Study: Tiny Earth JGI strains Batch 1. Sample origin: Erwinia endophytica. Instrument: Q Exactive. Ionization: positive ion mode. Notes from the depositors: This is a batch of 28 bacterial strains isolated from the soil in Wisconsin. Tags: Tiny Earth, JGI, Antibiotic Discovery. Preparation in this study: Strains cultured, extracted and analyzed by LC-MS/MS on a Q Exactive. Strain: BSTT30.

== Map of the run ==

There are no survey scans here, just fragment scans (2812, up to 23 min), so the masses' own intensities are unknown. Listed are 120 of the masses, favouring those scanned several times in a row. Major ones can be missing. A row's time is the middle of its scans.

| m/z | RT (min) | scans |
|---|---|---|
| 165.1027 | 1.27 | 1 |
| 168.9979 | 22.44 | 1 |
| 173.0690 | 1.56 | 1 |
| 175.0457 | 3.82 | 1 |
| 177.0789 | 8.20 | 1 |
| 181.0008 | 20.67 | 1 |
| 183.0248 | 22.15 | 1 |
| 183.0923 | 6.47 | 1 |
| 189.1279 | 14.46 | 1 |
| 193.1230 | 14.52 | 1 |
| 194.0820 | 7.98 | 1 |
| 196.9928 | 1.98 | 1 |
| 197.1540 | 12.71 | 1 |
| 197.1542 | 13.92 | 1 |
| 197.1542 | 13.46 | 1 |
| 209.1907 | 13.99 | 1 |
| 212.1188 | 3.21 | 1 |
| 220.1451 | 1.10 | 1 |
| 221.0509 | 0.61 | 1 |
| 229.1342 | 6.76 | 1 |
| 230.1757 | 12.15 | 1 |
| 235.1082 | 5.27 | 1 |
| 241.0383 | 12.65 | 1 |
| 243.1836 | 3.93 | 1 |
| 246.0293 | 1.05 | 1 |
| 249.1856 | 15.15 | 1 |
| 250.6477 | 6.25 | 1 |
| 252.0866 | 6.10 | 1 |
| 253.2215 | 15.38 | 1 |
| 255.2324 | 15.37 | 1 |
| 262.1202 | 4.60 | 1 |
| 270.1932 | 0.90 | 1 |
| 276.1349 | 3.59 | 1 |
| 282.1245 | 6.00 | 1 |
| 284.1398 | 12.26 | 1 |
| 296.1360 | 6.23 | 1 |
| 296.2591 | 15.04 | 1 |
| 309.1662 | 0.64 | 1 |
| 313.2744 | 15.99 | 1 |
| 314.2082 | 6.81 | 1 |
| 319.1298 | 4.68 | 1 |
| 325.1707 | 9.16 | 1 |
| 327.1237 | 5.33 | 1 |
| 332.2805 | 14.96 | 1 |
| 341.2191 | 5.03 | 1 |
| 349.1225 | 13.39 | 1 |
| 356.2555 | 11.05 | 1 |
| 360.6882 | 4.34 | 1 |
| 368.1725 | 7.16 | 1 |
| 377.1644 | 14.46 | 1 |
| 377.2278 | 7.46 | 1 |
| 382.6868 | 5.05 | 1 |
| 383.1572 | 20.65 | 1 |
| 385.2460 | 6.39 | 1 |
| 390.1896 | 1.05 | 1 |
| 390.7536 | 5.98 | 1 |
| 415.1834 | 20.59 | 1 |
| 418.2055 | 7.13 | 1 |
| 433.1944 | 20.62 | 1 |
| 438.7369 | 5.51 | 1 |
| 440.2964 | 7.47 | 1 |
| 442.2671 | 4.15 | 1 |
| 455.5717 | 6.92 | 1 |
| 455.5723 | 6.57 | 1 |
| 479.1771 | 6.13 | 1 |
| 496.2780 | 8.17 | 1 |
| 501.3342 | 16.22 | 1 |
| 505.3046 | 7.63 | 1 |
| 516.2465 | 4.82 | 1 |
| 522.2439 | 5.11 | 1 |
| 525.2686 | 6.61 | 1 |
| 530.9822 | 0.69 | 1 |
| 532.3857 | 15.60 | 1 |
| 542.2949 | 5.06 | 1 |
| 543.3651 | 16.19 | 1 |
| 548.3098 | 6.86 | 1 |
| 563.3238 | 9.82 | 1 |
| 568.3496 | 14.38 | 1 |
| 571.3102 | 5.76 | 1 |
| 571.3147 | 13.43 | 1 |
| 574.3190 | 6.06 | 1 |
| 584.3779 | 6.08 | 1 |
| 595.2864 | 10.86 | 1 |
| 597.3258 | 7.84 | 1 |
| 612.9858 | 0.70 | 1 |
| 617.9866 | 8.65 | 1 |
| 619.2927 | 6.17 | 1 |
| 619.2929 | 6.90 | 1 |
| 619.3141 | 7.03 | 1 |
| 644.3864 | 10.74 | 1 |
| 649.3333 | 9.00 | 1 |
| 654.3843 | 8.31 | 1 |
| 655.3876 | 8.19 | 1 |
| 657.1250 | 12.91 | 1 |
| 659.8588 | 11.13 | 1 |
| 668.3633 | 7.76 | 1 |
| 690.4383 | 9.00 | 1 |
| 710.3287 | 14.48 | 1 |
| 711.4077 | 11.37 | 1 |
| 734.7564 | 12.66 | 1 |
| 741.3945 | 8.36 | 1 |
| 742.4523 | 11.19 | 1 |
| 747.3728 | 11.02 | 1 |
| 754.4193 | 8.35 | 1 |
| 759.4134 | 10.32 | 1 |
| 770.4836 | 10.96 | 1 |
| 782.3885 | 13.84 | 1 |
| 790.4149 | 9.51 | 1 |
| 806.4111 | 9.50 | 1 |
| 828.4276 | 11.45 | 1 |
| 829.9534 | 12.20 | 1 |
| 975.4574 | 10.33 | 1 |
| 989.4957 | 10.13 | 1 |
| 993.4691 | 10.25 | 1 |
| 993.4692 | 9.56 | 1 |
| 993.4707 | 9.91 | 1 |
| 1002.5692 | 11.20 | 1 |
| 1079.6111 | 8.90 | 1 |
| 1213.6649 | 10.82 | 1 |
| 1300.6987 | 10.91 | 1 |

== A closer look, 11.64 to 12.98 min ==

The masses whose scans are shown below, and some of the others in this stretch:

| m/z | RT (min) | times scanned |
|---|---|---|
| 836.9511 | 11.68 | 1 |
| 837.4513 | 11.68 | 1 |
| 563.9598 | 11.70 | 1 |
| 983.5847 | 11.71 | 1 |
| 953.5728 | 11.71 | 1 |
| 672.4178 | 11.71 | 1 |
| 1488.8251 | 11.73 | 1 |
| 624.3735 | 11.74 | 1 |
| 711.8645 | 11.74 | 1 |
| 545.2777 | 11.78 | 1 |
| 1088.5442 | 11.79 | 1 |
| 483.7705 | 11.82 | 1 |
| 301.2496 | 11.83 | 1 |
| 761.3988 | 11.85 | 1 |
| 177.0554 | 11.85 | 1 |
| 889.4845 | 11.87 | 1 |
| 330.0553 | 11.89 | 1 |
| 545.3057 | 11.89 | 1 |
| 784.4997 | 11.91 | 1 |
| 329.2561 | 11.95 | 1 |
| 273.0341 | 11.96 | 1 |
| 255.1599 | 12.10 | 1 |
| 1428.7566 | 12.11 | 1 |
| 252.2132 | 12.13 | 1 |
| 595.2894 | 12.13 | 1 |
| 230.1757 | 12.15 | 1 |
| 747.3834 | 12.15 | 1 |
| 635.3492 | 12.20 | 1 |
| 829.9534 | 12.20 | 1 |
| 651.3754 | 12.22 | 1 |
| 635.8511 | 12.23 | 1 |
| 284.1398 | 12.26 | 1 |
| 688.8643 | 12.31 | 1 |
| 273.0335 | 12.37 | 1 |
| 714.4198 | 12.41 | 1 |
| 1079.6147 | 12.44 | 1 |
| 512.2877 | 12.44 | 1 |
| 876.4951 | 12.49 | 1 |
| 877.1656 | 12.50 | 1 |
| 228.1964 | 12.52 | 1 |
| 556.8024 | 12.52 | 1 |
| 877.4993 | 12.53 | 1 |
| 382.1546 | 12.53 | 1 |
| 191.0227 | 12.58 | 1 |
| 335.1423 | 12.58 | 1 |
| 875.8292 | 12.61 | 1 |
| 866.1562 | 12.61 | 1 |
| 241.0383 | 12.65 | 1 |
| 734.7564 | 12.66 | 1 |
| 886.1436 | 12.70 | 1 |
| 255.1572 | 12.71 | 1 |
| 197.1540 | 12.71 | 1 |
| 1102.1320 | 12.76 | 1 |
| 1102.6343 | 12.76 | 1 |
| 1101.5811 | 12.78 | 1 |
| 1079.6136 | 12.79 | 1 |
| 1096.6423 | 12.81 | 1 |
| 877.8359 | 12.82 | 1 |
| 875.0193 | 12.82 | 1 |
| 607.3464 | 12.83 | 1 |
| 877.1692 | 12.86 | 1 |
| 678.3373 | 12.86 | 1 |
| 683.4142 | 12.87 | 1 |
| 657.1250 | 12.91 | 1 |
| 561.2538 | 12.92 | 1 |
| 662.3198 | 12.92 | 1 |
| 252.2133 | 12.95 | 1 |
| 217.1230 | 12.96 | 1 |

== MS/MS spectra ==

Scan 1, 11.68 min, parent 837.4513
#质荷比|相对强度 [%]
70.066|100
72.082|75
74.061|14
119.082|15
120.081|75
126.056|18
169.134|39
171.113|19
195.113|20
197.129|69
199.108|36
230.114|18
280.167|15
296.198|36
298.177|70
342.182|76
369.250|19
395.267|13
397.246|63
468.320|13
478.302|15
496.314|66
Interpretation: By mass alone: 171.113 C8H15N2O2+, 169.134 C9H17N2O+, 126.056 C6H8NO2+, 120.081 C8H10N+, 119.082 C4H11N2O2+. Commonly read as 120.081 (phenylalanine immonium), though other structures fit.

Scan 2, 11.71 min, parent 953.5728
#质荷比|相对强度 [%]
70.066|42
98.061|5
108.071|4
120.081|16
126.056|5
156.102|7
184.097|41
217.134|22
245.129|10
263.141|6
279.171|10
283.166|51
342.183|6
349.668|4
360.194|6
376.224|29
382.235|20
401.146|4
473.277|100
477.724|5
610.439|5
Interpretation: By mass alone: 156.102 C8H14NO2+, 126.056 C6H8NO2+, 120.081 C8H10N+. Commonly read as 120.081 (phenylalanine immonium), though other structures fit.

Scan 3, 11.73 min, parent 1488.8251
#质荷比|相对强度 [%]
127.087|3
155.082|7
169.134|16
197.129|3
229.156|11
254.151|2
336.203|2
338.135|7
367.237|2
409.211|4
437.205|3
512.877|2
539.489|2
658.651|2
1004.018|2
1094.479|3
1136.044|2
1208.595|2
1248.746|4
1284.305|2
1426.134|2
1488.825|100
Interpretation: By mass alone: 169.134 C9H17N2O+, 155.082 C7H11N2O2+, 127.087 C6H11N2O+.

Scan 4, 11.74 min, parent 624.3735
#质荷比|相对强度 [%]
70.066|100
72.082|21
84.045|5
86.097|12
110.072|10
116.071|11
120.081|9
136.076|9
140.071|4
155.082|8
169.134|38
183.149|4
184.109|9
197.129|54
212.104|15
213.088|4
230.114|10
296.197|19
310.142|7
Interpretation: Ion C29H50N7O8+, likely [M+H]+ of C29H49N7O8; structure open. Confidence 0.95. Class: Carboxylic acids and derivatives.
Chance of each structure for C29H49N7O8 [M+H]+: CC(C)C1NC(=O)C(C(C)C)NC(=O)C(C(C)C)NC(=O)C2CCCN2C(=O)C(C(C)O)NC(=O)C(CCC(N)=O)NC1=O (in silico): 0.13 | other: 0.87
Annotated peaks: 70.066 C4H8N+ | 72.082 C4H10N+ | 84.045 C4H6NO+ | 86.097 C5H12N+ | 110.072 C5H8N3+ | 116.071 C5H10NO2+ | 120.081 C8H10N+ | 136.076 C8H10NO+ | 140.071 C7H10NO2+ | 155.082 C7H11N2O2+ | 169.134 C9H17N2O+ | 183.149 C10H19N2O+ | 184.109 C8H14N3O2+ | 197.129 C10H17N2O2+ | 212.104 C9H14N3O3+ | 213.088 C9H13N2O4+ | 230.114 C9H16N3O4+

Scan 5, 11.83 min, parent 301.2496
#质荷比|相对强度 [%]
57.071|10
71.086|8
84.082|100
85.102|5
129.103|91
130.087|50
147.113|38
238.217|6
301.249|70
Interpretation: C16H32N2O3, seen as [M+H]+. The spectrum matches Lys-C10:0, CCCCCCCCCC(=O)NC(CCCCN)C(=O)O (MSI level 2). Alternative with the same formula: C10:0 N-Acyl Lysine (CCCCCCCCCC(=O)NCCCCC(N)C(=O)O).
Annotated peaks: 57.071 C4H9+ | 71.086 C5H11+ | 84.082 C5H10N+ | 85.102 C6H13+ | 129.103 C6H13N2O+ | 130.087 C6H12NO2+ | 147.113 C6H15N2O2+ | 238.217 C15H28NO+ loss of CH5NO2 | 301.249 C16H33N2O3+ precursor

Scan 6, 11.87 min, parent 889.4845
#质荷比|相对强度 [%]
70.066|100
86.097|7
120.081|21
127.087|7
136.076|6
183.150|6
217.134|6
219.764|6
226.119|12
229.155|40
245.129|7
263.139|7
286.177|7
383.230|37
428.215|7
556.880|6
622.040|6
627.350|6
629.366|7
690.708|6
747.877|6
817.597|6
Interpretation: Ion C46H65N8O10+, likely [M+H]+ of C46H64N8O10; structure open. Confidence 0.93. Class: Carboxylic acids and derivatives.
Annotated peaks: 70.066 C4H8N+ | 86.097 C5H12N+ | 120.081 C8H10N+ | 127.087 C6H11N2O+ | 136.076 C8H10NO+ | 183.150 C10H19N2O+ | 217.134 C13H17N2O+ | 226.119 C10H16N3O3+ | 229.155 C11H21N2O3+ | 245.129 C14H17N2O2+ | 263.139 C14H19N2O3+ | 286.177 C13H24N3O4+ | 428.215 C18H30N5O7+

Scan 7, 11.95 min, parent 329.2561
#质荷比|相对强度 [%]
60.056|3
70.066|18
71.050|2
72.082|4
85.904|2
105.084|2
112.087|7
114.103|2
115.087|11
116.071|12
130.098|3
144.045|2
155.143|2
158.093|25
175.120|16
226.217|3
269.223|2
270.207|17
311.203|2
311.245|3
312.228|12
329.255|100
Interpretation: Neutral formula C16H32N4O3 ([M+H]+); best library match C10:0 N-Acyl Arginine, SMILES C(=O)(O)C(CCCN=C(N)N)NC(=O)CCCCCCCCC.
Annotated peaks: 70.066 C4H8N+ | 71.050 C4H7O+ | 72.082 C4H10N+ | 112.087 C5H10N3+ | 114.103 C5H12N3+ | 115.087 C5H11N2O+ | 116.071 C5H10NO2+ | 130.098 C5H12N3O+ | 155.143 C10H19O+ | 158.093 C6H12N3O2+ | 175.120 C6H15N4O2+ | 226.217 C14H28NO+ | 269.223 C15H29N2O2+ loss of CH4N2O | 270.207 C15H28NO3+ loss of CH5N3 | 311.245 C16H31N4O2+ loss of H2O | 312.228 C16H30N3O3+ loss of NH3 | 329.255 C16H33N4O3+ precursor

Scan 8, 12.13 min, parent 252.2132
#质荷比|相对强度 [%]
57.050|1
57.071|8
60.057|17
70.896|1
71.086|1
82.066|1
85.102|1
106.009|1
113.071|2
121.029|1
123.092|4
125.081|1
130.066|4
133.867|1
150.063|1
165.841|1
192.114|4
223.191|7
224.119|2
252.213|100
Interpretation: Not annotated.

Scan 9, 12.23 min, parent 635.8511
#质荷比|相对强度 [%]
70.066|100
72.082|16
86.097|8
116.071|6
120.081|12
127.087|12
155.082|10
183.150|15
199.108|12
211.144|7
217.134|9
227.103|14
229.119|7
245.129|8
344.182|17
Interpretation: By mass alone: 155.082 C7H11N2O2+, 127.087 C6H11N2O+, 120.081 C8H10N+, 116.071 C5H10NO2+, 86.097 C5H12N+.

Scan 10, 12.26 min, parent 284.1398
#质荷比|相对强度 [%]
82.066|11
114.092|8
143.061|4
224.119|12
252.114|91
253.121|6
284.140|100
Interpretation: Ion C16H18N3O2+, likely [M+H]+ of C16H17N3O2; structure open. Confidence 0.86.
Annotated peaks: 82.066 C5H8N+ | 114.092 C6H12NO+ | 143.061 C9H7N2+ | 224.119 C14H14N3+ loss of C2H4O2 | 252.114 C15H14N3O+ loss of CH4O | 284.140 C16H18N3O2+ precursor

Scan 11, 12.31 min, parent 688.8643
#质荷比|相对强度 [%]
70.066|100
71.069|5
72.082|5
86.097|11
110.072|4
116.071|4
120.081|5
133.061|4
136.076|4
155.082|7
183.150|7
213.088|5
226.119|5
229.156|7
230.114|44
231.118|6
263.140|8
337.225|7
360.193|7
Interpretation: By mass alone: 155.082 C7H11N2O2+, 120.081 C8H10N+, 86.097 C5H12N+.

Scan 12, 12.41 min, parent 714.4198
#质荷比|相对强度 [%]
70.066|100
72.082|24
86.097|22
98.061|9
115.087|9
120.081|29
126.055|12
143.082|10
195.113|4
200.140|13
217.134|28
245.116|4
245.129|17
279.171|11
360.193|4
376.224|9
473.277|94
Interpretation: Ion C36H56N7O8+, likely [M+H]+ of C36H55N7O8; structure open. Confidence 0.97. Class: Polypeptides.
Annotated peaks: 70.066 C4H8N+ | 72.082 C4H10N+ | 86.097 C5H12N+ | 98.061 C5H8NO+ | 115.087 C5H11N2O+ | 120.081 C8H10N+ | 126.055 C6H8NO2+ | 143.082 C6H11N2O2+ | 195.113 C10H15N2O2+ | 200.140 C9H18N3O2+ | 217.134 C13H17N2O+ | 245.116 C11H13N6O+ | 245.129 C14H17N2O2+ | 279.171 C15H23N2O3+ | 360.193 C19H26N3O4+ | 376.224 C20H30N3O4+ | 473.277 C25H37N4O5+

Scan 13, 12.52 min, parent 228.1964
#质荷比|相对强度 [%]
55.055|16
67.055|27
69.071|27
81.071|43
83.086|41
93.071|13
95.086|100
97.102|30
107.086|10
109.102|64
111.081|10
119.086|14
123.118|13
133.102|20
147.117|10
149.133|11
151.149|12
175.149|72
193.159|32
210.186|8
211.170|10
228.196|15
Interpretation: Composition C13H26NO2+; not identified further. Confidence 1.00. Class: Fatty Acyls.
Annotated peaks: 55.055 C4H7+ | 67.055 C5H7+ | 69.071 C5H9+ | 81.071 C6H9+ | 83.086 C6H11+ | 93.071 C7H9+ | 95.086 C7H11+ | 97.102 C7H13+ | 107.086 C8H11+ | 109.102 C8H13+ | 111.081 C7H11O+ | 119.086 C9H11+ | 123.118 C9H15+ | 133.102 C10H13+ | 147.117 C11H15+ | 149.133 C11H17+ | 151.149 C11H19+ loss of C2H7NO2 | 175.149 C13H19+ loss of 2 H2O + NH3 | 193.159 C13H21O+ loss of H2O + NH3 | 210.186 C13H24NO+ loss of H2O | 211.170 C13H23O2+ loss of NH3 | 228.196 C13H26NO2+ precursor

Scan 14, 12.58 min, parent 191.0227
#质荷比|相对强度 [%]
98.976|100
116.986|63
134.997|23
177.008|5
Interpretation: Likely calcium adduct ion: CaC5H11O5+. Confidence 0.88.

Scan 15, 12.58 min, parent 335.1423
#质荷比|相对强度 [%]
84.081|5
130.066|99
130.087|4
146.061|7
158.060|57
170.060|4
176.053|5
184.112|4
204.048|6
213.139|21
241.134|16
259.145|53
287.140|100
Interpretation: Formula candidates: C17H23N2O3S+ 0.50. If right, neutral C17H22N2O3S, [M+H]+. If C17H23N2O3S+: fragment formulas: 287.140 C16H19N2O3+, 259.145 C15H19N2O2+, 241.134 C15H17N2O+, 213.139 C14H17N2+, 204.048 C11H10NOS+, 184.112 C13H14N+, 176.053 C10H10NS+, 170.060 C11H8NO+, 158.060 C10H8NO+, 146.061 C9H8NO+, 130.087 C6H12NO2+, 130.066 C9H8N+, 84.081 C5H10N+. Precursor loses CH4S to 287.140.

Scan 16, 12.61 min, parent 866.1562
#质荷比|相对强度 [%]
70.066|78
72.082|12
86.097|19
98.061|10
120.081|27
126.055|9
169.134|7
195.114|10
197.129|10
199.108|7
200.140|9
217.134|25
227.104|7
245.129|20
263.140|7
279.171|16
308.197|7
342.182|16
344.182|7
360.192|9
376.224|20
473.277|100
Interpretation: By mass alone: 169.134 C9H17N2O+, 126.055 C6H8NO2+, 120.081 C8H10N+, 98.061 C5H8NO+, 86.097 C5H12N+. Commonly read as 120.081 (phenylalanine immonium), 86.097 (leucine or isoleucine immonium), though other structures fit.

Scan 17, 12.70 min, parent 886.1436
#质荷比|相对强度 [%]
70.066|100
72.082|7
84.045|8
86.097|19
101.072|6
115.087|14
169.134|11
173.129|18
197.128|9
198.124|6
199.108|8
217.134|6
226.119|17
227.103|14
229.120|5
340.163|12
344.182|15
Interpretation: By mass alone: 173.129 C8H17N2O2+, 169.134 C9H17N2O+, 115.087 C5H11N2O+, 101.072 C4H9N2O+, 86.097 C5H12N+, 84.045 C4H6NO+. Commonly read as 86.097 (leucine or isoleucine immonium), though other structures fit.

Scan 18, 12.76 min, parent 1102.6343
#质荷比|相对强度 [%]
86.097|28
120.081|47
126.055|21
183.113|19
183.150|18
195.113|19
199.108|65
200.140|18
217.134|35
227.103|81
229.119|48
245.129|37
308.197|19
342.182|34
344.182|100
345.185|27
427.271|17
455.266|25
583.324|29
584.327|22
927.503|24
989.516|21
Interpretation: By mass alone: 126.055 C6H8NO2+, 120.081 C8H10N+, 86.097 C5H12N+. Commonly read as 120.081 (phenylalanine immonium), 86.097 (leucine or isoleucine immonium), though other structures fit.

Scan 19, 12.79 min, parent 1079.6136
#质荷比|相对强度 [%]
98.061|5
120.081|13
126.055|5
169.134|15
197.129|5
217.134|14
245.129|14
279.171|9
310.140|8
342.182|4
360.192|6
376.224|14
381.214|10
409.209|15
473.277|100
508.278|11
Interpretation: By mass alone: 169.134 C9H17N2O+, 126.055 C6H8NO2+, 120.081 C8H10N+.

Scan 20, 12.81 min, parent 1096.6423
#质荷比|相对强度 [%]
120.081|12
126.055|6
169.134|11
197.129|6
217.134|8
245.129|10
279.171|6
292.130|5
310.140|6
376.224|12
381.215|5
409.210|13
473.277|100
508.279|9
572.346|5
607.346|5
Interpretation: By mass alone: 169.134 C9H17N2O+, 126.055 C6H8NO2+, 120.081 C8H10N+.

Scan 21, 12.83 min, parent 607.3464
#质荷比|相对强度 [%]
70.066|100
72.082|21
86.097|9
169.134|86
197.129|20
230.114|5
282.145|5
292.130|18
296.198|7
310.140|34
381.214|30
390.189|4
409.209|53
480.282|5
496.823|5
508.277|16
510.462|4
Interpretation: Best ion formula, uncertain: C29H47N6O8+. Confidence 0.68.
Annotated peaks: 70.066 C4H8N+ | 72.082 C4H10N+ | 86.097 C5H12N+ | 169.134 C9H17N2O+ | 197.129 C10H17N2O2+ | 230.114 C9H16N3O4+ | 282.145 C13H20N3O4+ | 292.130 C14H18N3O4+ | 296.198 C15H26N3O3+ | 310.140 C14H20N3O5+ | 381.214 C18H29N4O5+ | 390.189 C16H28N3O8+ | 409.209 C19H29N4O6+ | 480.282 C23H38N5O6+ | 508.277 C24H38N5O7+ loss of C5H9NO

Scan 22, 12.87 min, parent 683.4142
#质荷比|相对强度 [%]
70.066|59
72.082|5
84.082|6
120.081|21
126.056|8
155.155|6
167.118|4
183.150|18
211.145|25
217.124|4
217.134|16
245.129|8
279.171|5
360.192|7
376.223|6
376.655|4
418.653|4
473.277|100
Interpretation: Ion C36H55N6O7+, likely [M+H]+ of C36H54N6O7; structure open. Confidence 0.96. Class: Polypeptides.
Annotated peaks: 70.066 C4H8N+ | 72.082 C4H10N+ | 84.082 C5H10N+ | 120.081 C8H10N+ | 126.056 C6H8NO2+ | 155.155 C9H19N2+ | 167.118 C9H15N2O+ | 183.150 C10H19N2O+ | 211.145 C11H19N2O2+ | 217.124 C14H17O2+ | 217.134 C13H17N2O+ | 245.129 C14H17N2O2+ | 279.171 C15H23N2O3+ | 360.192 C19H26N3O4+ | 473.277 C25H37N4O5+

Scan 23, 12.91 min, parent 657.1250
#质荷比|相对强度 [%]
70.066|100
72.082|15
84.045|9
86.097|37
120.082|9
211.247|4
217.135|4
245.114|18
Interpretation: By mass alone: 120.082 C8H10N+, 86.097 C5H12N+. Commonly read as 86.097 (leucine or isoleucine immonium), though other structures fit.

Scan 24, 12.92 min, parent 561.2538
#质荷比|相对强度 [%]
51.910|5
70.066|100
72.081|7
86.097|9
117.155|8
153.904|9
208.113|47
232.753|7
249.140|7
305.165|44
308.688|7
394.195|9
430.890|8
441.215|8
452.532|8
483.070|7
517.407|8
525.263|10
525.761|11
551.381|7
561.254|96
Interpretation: By mass alone: 86.097 C5H12N+, 72.081 C4H10N+.

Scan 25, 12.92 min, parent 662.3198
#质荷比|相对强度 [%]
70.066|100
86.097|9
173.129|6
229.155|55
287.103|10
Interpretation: By mass alone: 173.129 C8H17N2O2+, 86.097 C5H12N+.

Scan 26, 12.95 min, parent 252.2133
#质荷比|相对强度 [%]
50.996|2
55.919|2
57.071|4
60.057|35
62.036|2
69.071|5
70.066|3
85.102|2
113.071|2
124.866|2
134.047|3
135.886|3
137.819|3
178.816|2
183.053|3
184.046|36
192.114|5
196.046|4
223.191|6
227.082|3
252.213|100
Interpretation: No annotation.

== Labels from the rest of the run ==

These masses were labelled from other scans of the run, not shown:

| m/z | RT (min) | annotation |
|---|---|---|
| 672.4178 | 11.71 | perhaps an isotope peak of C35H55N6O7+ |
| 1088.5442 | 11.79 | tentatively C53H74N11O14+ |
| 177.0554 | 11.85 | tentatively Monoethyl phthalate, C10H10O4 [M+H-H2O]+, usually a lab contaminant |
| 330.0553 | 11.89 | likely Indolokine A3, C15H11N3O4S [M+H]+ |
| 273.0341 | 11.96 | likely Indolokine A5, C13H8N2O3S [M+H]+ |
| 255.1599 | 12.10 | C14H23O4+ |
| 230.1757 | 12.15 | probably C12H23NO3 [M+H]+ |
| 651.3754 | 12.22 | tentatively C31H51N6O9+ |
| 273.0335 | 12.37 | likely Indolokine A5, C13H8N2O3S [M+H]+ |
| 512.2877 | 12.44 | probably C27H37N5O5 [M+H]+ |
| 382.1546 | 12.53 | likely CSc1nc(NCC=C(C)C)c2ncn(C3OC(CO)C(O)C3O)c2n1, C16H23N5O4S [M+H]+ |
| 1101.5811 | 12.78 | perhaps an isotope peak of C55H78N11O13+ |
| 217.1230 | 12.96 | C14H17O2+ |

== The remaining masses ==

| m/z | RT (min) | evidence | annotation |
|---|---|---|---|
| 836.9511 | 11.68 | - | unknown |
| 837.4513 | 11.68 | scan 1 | unknown |
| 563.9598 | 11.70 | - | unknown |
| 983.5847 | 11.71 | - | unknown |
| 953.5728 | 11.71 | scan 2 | unknown |
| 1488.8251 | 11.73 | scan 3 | unknown |
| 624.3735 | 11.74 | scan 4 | probably C29H49N7O8 [M+H]+ |
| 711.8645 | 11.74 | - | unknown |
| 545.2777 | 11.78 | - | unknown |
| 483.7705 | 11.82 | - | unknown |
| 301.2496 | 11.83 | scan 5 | putatively Lys-C10:0 or an isomer, C16H32N2O3 [M+H]+ |
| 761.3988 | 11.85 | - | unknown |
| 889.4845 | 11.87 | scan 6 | probably C46H64N8O10 [M+H]+ |
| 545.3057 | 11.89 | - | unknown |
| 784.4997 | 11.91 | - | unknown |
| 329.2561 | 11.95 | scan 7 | putatively C10:0 N-Acyl Arginine, C16H32N4O3 [M+H]+ |
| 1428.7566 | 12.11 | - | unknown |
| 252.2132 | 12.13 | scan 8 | unknown |
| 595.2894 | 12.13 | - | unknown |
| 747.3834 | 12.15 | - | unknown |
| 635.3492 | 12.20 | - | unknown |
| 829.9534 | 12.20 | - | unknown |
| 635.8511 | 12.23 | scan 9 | unknown |
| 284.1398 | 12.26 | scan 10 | probably C16H17N3O2 [M+H]+ |
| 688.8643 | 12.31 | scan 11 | unknown |
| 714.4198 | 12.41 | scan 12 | probably C36H55N7O8 [M+H]+ |
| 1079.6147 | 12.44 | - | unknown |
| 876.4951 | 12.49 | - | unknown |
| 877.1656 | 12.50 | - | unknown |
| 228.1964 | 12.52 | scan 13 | C13H26NO2+ |
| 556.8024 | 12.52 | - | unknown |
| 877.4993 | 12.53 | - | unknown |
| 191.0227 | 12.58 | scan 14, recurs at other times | probably a calcium adduct ion (perhaps background, or a peak's tail) |
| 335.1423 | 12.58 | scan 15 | unknown |
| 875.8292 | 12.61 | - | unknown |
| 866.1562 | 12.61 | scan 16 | unknown |
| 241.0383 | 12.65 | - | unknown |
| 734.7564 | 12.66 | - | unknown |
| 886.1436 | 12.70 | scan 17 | unknown |
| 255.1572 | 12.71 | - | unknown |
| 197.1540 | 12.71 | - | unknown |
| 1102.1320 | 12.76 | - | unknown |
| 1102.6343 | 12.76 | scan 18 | unknown |
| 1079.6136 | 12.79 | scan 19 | unknown |
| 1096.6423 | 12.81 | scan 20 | unknown |
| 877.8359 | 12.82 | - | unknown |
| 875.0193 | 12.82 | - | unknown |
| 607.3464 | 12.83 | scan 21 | tentatively C29H47N6O8+ |
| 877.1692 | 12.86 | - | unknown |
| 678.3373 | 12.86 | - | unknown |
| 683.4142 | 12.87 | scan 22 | probably C36H54N6O7 [M+H]+ |
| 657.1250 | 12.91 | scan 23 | unknown |
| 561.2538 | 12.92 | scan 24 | unknown |
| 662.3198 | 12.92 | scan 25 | unknown |
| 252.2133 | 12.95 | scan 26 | unknown |